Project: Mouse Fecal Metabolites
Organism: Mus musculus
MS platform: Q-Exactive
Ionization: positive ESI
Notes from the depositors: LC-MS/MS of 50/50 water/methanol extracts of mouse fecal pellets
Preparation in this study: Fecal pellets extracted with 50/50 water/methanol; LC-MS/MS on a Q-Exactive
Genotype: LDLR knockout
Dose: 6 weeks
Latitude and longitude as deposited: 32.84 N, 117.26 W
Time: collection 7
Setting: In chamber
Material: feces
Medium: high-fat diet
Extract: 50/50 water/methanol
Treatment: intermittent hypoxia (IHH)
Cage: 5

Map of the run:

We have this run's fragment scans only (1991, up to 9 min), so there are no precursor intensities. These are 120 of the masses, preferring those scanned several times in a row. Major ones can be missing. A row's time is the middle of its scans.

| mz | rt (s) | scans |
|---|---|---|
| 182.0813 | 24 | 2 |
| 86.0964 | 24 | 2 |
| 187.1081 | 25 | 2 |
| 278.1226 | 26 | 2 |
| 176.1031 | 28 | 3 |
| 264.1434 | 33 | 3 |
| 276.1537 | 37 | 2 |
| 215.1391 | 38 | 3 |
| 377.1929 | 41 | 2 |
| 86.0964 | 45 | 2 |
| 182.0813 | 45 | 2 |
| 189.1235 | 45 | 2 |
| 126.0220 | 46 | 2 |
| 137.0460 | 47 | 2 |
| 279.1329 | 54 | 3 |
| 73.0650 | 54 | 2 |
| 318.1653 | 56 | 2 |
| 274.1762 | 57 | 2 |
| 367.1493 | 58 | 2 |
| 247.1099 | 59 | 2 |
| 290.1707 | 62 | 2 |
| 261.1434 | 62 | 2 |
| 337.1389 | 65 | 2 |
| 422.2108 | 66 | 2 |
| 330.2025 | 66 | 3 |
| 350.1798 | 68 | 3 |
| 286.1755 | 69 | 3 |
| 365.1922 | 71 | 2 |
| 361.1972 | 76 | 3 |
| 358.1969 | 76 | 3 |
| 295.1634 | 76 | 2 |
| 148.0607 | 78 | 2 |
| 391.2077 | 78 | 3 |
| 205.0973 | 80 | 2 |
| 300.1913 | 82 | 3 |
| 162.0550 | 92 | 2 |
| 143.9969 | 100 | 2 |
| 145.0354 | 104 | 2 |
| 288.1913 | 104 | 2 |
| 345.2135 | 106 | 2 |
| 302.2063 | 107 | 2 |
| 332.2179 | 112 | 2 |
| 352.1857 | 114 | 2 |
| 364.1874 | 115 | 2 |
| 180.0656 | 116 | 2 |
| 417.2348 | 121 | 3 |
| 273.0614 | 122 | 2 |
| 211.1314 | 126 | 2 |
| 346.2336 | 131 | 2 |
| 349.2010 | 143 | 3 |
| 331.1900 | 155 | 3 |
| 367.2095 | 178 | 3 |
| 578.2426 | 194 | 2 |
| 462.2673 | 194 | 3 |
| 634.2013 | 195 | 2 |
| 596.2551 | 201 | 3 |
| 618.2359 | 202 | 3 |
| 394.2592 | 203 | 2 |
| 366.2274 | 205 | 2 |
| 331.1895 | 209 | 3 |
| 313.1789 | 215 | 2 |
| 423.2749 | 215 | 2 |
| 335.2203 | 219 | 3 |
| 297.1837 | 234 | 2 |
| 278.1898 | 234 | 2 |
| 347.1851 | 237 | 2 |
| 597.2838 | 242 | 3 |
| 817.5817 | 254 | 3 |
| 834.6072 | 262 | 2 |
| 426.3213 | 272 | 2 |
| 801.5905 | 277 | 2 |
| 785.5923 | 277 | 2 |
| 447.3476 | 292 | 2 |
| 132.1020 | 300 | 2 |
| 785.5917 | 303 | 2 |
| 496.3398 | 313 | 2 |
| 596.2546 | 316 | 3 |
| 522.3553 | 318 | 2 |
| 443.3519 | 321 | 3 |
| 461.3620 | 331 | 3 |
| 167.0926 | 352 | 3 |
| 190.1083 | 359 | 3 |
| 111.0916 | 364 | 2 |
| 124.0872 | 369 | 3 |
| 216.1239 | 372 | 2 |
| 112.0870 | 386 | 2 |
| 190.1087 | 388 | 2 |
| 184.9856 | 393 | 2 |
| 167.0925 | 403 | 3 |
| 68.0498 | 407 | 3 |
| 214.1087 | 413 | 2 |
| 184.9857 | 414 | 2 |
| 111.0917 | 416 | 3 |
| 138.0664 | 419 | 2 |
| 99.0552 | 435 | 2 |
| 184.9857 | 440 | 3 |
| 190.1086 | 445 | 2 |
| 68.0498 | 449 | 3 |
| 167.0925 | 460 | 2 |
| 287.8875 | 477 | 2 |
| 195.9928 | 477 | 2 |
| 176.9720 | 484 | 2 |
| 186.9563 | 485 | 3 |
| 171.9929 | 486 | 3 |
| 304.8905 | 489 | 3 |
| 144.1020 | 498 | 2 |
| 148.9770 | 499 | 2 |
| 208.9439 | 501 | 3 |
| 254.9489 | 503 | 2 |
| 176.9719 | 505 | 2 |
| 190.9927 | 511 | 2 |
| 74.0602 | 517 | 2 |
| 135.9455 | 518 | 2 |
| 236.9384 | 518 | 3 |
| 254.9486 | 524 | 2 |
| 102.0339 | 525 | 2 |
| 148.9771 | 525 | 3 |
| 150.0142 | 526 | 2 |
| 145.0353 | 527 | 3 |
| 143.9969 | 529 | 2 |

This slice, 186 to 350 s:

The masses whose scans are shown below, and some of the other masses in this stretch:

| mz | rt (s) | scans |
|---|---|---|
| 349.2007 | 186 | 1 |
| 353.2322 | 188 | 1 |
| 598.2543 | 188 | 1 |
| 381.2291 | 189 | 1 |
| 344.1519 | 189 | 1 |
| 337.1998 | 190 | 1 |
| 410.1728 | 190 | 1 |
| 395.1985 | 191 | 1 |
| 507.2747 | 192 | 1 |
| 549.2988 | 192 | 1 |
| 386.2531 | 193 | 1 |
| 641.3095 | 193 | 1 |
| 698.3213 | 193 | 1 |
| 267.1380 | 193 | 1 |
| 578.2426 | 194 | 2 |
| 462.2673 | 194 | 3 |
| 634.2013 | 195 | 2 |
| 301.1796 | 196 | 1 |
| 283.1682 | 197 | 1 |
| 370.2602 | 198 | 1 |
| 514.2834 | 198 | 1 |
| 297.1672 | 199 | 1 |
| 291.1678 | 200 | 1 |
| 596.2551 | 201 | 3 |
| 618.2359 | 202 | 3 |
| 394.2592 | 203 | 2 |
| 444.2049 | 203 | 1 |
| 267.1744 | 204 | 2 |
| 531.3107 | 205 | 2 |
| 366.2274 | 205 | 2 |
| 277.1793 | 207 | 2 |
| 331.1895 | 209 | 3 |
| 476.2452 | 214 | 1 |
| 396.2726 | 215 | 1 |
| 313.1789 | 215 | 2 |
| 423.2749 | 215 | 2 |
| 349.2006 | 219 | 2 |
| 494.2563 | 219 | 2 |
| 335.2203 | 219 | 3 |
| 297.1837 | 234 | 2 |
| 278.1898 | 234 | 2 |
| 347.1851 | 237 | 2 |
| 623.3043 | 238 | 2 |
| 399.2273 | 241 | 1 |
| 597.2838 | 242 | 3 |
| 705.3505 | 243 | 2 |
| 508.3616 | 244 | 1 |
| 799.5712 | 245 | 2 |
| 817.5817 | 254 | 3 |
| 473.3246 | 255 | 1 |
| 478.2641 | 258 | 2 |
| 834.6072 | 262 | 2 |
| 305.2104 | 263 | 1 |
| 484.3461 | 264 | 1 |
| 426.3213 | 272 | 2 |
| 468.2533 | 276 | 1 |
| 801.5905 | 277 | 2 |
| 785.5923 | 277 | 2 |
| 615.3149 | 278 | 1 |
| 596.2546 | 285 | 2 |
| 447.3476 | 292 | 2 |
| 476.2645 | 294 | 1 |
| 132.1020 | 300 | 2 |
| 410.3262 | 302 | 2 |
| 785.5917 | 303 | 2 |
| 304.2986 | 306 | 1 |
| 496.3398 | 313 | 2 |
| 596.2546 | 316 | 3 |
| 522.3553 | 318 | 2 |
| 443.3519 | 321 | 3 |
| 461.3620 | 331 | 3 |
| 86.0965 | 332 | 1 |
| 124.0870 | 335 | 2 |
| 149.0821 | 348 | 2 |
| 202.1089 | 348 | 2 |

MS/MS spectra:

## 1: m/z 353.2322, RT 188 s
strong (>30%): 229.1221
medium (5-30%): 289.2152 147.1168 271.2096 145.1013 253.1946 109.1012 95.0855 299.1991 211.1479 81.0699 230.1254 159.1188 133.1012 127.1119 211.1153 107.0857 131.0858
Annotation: Losses from the precursor: 3 H2O to 299.1991, CH2O2 + H2O to 289.2152. Ion C20H33O5+, likely [M+H]+ of C20H32O5; structure open. Confidence 0.95.

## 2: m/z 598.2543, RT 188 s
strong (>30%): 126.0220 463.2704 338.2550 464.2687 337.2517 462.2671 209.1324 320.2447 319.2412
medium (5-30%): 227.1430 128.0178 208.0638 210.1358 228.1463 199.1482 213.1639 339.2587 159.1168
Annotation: By mass alone: 159.1168 C12H15+.

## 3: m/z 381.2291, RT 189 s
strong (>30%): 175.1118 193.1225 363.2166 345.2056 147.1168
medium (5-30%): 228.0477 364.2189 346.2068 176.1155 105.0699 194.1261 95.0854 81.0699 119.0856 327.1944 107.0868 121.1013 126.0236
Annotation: Ion C21H33O6+, likely [M+H]+ of C21H32O6; structure open. Confidence 0.75.

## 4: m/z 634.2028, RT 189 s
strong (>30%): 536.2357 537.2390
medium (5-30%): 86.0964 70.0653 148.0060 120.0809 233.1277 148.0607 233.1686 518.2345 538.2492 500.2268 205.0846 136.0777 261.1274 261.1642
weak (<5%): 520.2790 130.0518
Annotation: By mass alone: 120.0809 C8H10N+, 86.0964 C5H12N+, 70.0653 C4H8N+. Commonly read as 86.0964 (leucine or isoleucine immonium), 70.0653 (proline immonium), though other structures fit.

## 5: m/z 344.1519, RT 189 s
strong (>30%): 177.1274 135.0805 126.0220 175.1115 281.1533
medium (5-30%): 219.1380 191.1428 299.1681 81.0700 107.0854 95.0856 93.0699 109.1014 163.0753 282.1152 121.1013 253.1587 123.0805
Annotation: Ion C16H26NO5S+, likely [M+H]+ of C16H25NO5S; structure open. This scan alone may not settle the call. Confidence 0.76.

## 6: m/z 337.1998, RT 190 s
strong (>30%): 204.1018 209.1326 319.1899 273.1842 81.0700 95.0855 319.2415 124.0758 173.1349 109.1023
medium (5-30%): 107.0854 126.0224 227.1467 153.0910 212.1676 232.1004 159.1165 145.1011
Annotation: Losses from the precursor: H2O to 319.1899, CH2O2 + H2O to 273.1842. Tentative composition C19H29O5+. This scan alone may not settle the call.

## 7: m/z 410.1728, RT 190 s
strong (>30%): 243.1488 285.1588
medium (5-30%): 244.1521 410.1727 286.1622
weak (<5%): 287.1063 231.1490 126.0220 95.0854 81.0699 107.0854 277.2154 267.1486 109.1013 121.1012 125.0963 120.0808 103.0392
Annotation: Tentative composition C19H28N3O5S+. Confidence 0.58.

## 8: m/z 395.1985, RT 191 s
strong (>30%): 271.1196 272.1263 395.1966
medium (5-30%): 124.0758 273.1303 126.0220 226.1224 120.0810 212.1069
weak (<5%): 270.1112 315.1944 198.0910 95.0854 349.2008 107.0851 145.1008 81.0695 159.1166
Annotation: Tentative composition C23H27N2O4+. Confidence 0.81.

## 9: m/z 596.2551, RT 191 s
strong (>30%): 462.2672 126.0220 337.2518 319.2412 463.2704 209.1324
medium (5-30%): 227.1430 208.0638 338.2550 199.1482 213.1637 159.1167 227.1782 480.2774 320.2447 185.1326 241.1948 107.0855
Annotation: [M+H]+ of C26H45NO10S2; a weak lead is 3-Sulfocholyltaurine, CC(CCC(=O)NCCS(=O)(=O)O)C1CCC2C3C(O)CC4CC(OS(=O)(=O)O)CCC4(C)C3CC(O)C12C or something close to it. Confidence 0.52. Likely class: Steroids and steroid derivatives.
Ranked candidates for C26H45NO10S2 [M+H]+:
0.40 3-Sulfocholyltaurine, CC(CCC(=O)NCCS(=O)(=O)O)C1CCC2C3C(O)CC4CC(OS(=O)(=O)O)CCC4(C)C3CC(O)C12C
0.13 CC(CCC(=O)NCCS(=O)(=O)O)C1CCC2C3C(OS(=O)(=O)O)CC4CC(O)CCC4(C)C3CC(O)C12C
0.06 CC(CCC(=O)NCCS(=O)(=O)O)C1CCC2C3C(OS(=O)(=O)O)C(O)C4CC(O)CCC4(C)C3CCC12C
0.41 other

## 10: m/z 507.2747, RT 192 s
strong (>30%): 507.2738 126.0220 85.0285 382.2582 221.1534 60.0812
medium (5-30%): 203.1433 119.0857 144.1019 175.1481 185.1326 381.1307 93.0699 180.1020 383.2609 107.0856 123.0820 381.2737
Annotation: Ion C23H43N2O8S+, likely [M+H]+ of C23H42N2O8S; structure open. Confidence 0.77.
Ranked candidates for C23H42N2O8S [M+H]+:
0.11 C[N+](C)(C)CC(CC(=O)[O-])OC(=O)CCCCCCCC=CCCCC(=O)NCCS(=O)(=O)O (in silico)
0.89 other

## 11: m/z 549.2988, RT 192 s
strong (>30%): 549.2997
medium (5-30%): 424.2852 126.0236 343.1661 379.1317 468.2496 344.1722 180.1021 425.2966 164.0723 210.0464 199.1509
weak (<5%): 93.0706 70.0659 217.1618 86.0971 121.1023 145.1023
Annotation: By mass alone: 145.1023 C11H13+, 121.1023 C9H13+, 93.0706 C7H9+, 86.0971 C5H12N+, 70.0659 C4H8N+. Commonly read as 86.0971 (leucine or isoleucine immonium), 70.0659 (proline immonium), though other structures fit.

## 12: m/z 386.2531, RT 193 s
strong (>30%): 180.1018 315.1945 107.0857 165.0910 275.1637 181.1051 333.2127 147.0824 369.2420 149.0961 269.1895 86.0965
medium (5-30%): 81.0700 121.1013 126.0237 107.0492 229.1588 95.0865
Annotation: Tentative composition C20H36NO6+. Confidence 0.76.

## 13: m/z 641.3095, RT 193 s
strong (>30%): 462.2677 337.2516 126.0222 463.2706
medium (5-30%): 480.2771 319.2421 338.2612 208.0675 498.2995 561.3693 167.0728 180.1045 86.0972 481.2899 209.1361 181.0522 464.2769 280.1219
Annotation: By mass alone: 86.0972 C5H12N+.

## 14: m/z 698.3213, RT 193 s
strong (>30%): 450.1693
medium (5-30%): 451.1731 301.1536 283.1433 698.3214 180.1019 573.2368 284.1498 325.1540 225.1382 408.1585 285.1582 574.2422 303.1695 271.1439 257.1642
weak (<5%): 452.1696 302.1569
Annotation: Ion C35H48N5O8S+, likely [M+H]+ of C35H47N5O8S; structure open. Confidence 0.85. Likely class: Tetrapyrroles and derivatives.

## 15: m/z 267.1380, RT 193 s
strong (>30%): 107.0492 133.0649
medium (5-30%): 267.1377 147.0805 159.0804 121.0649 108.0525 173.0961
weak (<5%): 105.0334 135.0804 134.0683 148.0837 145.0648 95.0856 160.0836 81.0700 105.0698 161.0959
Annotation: Ion C18H19O2+, likely [M+H]+ of C18H18O2; structure open. Confidence 0.78.
Ranked candidates for C18H18O2 [M+H]+:
0.08 4b,5,6,10b,11,12-hexahydrochrysene-2,8-diol, Oc1ccc2c(c1)CCC1c3ccc(O)cc3CCC21
0.05 Oc1ccc2c(c1)CCC1(C2)Cc2ccc(O)cc2C1
0.04 Oc1ccc2c(c1)CC1(CC2)Cc2ccc(O)cc2C1
0.83 other

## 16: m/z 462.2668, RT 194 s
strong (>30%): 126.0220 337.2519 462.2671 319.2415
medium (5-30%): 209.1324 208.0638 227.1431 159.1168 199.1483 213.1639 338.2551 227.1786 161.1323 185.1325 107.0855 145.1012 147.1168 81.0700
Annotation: Tentative composition C26H40NO4S+. Confidence 0.64.

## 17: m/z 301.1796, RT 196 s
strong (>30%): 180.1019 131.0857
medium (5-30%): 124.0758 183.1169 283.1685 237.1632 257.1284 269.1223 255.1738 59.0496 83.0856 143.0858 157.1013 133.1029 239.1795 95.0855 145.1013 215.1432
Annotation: Losses from the precursor: H2O to 283.1685, CH2O2 + H2O to 237.1632. Ion formula C19H25O3+; adduct and structure open. Some main peaks are unassigned, so the spectrum may be mixed.

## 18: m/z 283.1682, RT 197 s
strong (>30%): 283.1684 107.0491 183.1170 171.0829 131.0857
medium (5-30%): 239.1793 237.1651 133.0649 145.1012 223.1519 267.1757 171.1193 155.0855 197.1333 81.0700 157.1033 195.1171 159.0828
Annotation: Losses from the precursor: CO2 to 239.1793. Tentative composition C19H23O2+. Confidence 0.81.

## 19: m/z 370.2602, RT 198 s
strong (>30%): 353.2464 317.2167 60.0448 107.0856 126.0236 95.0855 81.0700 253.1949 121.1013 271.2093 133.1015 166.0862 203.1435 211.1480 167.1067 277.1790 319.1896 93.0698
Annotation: Ion formula C20H36NO5+; adduct and structure open. This scan alone may not settle the call. Confidence 0.95.

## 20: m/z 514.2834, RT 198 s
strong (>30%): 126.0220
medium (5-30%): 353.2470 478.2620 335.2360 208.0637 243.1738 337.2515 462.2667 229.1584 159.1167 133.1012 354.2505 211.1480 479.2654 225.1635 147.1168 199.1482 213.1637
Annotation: Losses from the precursor: 2 H2O to 478.2620. Ion C26H44NO7S+, likely [M+H]+ of C26H43NO7S; structure open. Confidence 0.89.
Ranked candidates for C26H43NO7S [M+H]+:
0.54 7-oxo-taurodeoxycholate, CC(CCC(=O)NCCS(=O)(=O)O)C1CCC2C3C(=O)CC4CC(O)CCC4(C)C3CC(O)C12C
0.46 other

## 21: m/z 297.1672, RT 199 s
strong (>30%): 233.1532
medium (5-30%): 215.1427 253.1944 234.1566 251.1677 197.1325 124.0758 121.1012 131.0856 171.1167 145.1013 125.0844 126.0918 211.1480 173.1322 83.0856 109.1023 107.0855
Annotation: Ion C16H25O5+, likely [M+H]+ of C16H24O5; structure open. Confidence 0.90.

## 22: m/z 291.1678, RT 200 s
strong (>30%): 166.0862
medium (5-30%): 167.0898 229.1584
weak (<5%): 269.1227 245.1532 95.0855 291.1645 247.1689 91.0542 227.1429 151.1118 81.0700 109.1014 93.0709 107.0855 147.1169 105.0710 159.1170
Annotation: Tentative composition C16H23N2O3+. Confidence 0.64.

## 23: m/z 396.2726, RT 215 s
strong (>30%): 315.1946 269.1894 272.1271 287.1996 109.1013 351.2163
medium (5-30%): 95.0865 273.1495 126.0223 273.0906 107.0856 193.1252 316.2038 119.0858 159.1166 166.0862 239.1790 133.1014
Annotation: Ion formula C22H38NO5+; adduct and structure open. Confidence 0.92.

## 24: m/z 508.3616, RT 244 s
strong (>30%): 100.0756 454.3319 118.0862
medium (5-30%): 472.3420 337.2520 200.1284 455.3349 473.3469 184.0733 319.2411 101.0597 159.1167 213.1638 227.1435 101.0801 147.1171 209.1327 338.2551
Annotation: Ion C29H50NO6+, likely [M+H]+ of C29H49NO6; structure open. Confidence 0.93. Likely class: Steroids and steroid derivatives.

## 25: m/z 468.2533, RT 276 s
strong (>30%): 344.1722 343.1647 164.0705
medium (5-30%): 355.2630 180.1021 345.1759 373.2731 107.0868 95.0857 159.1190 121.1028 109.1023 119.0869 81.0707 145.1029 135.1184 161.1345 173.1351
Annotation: By mass alone: 109.1023 C8H13+, 95.0857 C7H11+, 81.0707 C6H9+.

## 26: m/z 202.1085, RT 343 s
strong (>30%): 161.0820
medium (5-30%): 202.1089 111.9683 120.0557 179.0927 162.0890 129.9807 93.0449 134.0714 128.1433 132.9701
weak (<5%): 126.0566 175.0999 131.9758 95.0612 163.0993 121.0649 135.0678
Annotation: Ion formula C10H12N5+; adduct and structure open. This scan alone may not settle the call. Confidence 0.96.

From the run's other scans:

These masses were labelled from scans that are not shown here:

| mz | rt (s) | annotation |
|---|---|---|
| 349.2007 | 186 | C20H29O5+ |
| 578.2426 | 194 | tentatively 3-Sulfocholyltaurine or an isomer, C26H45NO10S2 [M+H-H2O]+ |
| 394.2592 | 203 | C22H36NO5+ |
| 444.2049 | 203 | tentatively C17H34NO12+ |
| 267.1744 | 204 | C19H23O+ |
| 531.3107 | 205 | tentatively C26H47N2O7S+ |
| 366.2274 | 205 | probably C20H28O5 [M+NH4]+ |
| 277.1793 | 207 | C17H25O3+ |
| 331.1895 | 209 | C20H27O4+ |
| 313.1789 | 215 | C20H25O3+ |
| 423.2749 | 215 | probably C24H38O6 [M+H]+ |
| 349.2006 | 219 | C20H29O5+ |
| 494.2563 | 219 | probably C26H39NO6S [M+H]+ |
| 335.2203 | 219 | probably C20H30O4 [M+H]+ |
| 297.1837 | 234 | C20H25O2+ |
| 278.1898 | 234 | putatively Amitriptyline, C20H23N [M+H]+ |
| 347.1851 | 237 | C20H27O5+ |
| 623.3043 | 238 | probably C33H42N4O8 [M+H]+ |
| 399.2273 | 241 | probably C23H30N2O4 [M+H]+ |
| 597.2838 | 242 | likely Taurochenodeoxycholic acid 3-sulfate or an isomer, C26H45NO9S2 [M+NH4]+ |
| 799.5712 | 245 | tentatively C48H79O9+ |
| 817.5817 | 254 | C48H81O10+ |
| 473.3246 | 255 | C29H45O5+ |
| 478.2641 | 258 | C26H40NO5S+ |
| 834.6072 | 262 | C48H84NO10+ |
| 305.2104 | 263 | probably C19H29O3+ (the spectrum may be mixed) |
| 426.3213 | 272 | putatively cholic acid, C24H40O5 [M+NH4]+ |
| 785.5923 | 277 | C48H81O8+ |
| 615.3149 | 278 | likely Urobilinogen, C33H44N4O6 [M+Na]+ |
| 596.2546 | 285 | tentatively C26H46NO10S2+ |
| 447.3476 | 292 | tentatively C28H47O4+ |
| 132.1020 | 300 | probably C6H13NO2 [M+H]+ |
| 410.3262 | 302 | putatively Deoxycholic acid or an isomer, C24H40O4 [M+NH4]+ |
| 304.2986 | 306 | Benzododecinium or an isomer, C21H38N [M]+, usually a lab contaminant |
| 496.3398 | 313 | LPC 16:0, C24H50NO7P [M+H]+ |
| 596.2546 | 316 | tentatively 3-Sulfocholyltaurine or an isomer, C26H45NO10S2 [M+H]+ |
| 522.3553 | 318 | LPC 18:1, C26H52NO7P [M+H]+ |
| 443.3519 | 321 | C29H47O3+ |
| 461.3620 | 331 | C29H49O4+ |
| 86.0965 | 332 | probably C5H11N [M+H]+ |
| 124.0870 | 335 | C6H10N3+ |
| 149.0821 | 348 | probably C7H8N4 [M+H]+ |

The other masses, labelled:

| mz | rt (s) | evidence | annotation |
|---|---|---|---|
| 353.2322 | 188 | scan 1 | probably C20H32O5 [M+H]+ |
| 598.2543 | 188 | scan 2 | unknown |
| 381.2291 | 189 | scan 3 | probably C21H32O6 [M+H]+ |
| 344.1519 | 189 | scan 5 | probably C16H25NO5S [M+H]+ |
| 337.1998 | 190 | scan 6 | tentatively C19H29O5+ |
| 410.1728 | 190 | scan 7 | tentatively C19H28N3O5S+ |
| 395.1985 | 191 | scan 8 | tentatively C23H27N2O4+ |
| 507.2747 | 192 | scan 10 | probably C23H42N2O8S [M+H]+ |
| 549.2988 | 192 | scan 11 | unknown |
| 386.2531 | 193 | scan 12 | tentatively C20H36NO6+ |
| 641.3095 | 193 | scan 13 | unknown |
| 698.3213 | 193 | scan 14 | probably C35H47N5O8S [M+H]+ |
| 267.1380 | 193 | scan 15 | probably C18H18O2 [M+H]+ |
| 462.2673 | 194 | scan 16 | tentatively C26H40NO4S+ |
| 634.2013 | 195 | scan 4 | unknown |
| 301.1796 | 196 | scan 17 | probably C19H25O3+ (the spectrum may be mixed) |
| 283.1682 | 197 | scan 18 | tentatively C19H23O2+ |
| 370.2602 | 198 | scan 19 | probably C20H36NO5+ |
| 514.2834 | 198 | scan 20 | probably C26H43NO7S [M+H]+ |
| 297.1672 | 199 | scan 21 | probably C16H24O5 [M+H]+ |
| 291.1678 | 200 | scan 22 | tentatively C16H23N2O3+ |
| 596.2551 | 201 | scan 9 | tentatively 3-Sulfocholyltaurine or an isomer, C26H45NO10S2 [M+H]+ |
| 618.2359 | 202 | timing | probably [M+Na]+ of the molecule that gives 596.2551 (tentatively 3-Sulfocholyltaurine or an isomer) |
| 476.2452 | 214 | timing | probably [M+H-H2O]+ of the molecule that gives 494.2563 (C26H39NO6S) |
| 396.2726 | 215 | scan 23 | C22H38NO5+ |
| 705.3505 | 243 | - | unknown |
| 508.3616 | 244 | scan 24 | probably C29H49NO6 [M+H]+ |
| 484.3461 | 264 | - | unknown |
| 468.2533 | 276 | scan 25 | unknown |
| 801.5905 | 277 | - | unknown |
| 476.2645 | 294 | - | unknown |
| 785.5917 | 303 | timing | probably [2M+H]+ of the molecule that gives 410.3262 (putatively Deoxycholic acid or an isomer) |
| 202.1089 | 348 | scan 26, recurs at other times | probably C10H12N5+ (perhaps background, or a peak's tail) |

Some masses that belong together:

- At 201 s, 2 masses probably come from one molecule, tentatively 3-Sulfocholyltaurine or an isomer (C26H45NO10S2): 596.2551 [M+H]+ and 618.2359 [M+Na]+.
- At 219 s, 2 masses probably come from one molecule, C26H39NO6S: 494.2563 [M+H]+ and 476.2452 [M+H-H2O]+.
- At 302 s, 2 masses probably come from one molecule, putatively Deoxycholic acid or an isomer (C24H40O4): 410.3262 [M+NH4]+ and 785.5917 [2M+H]+.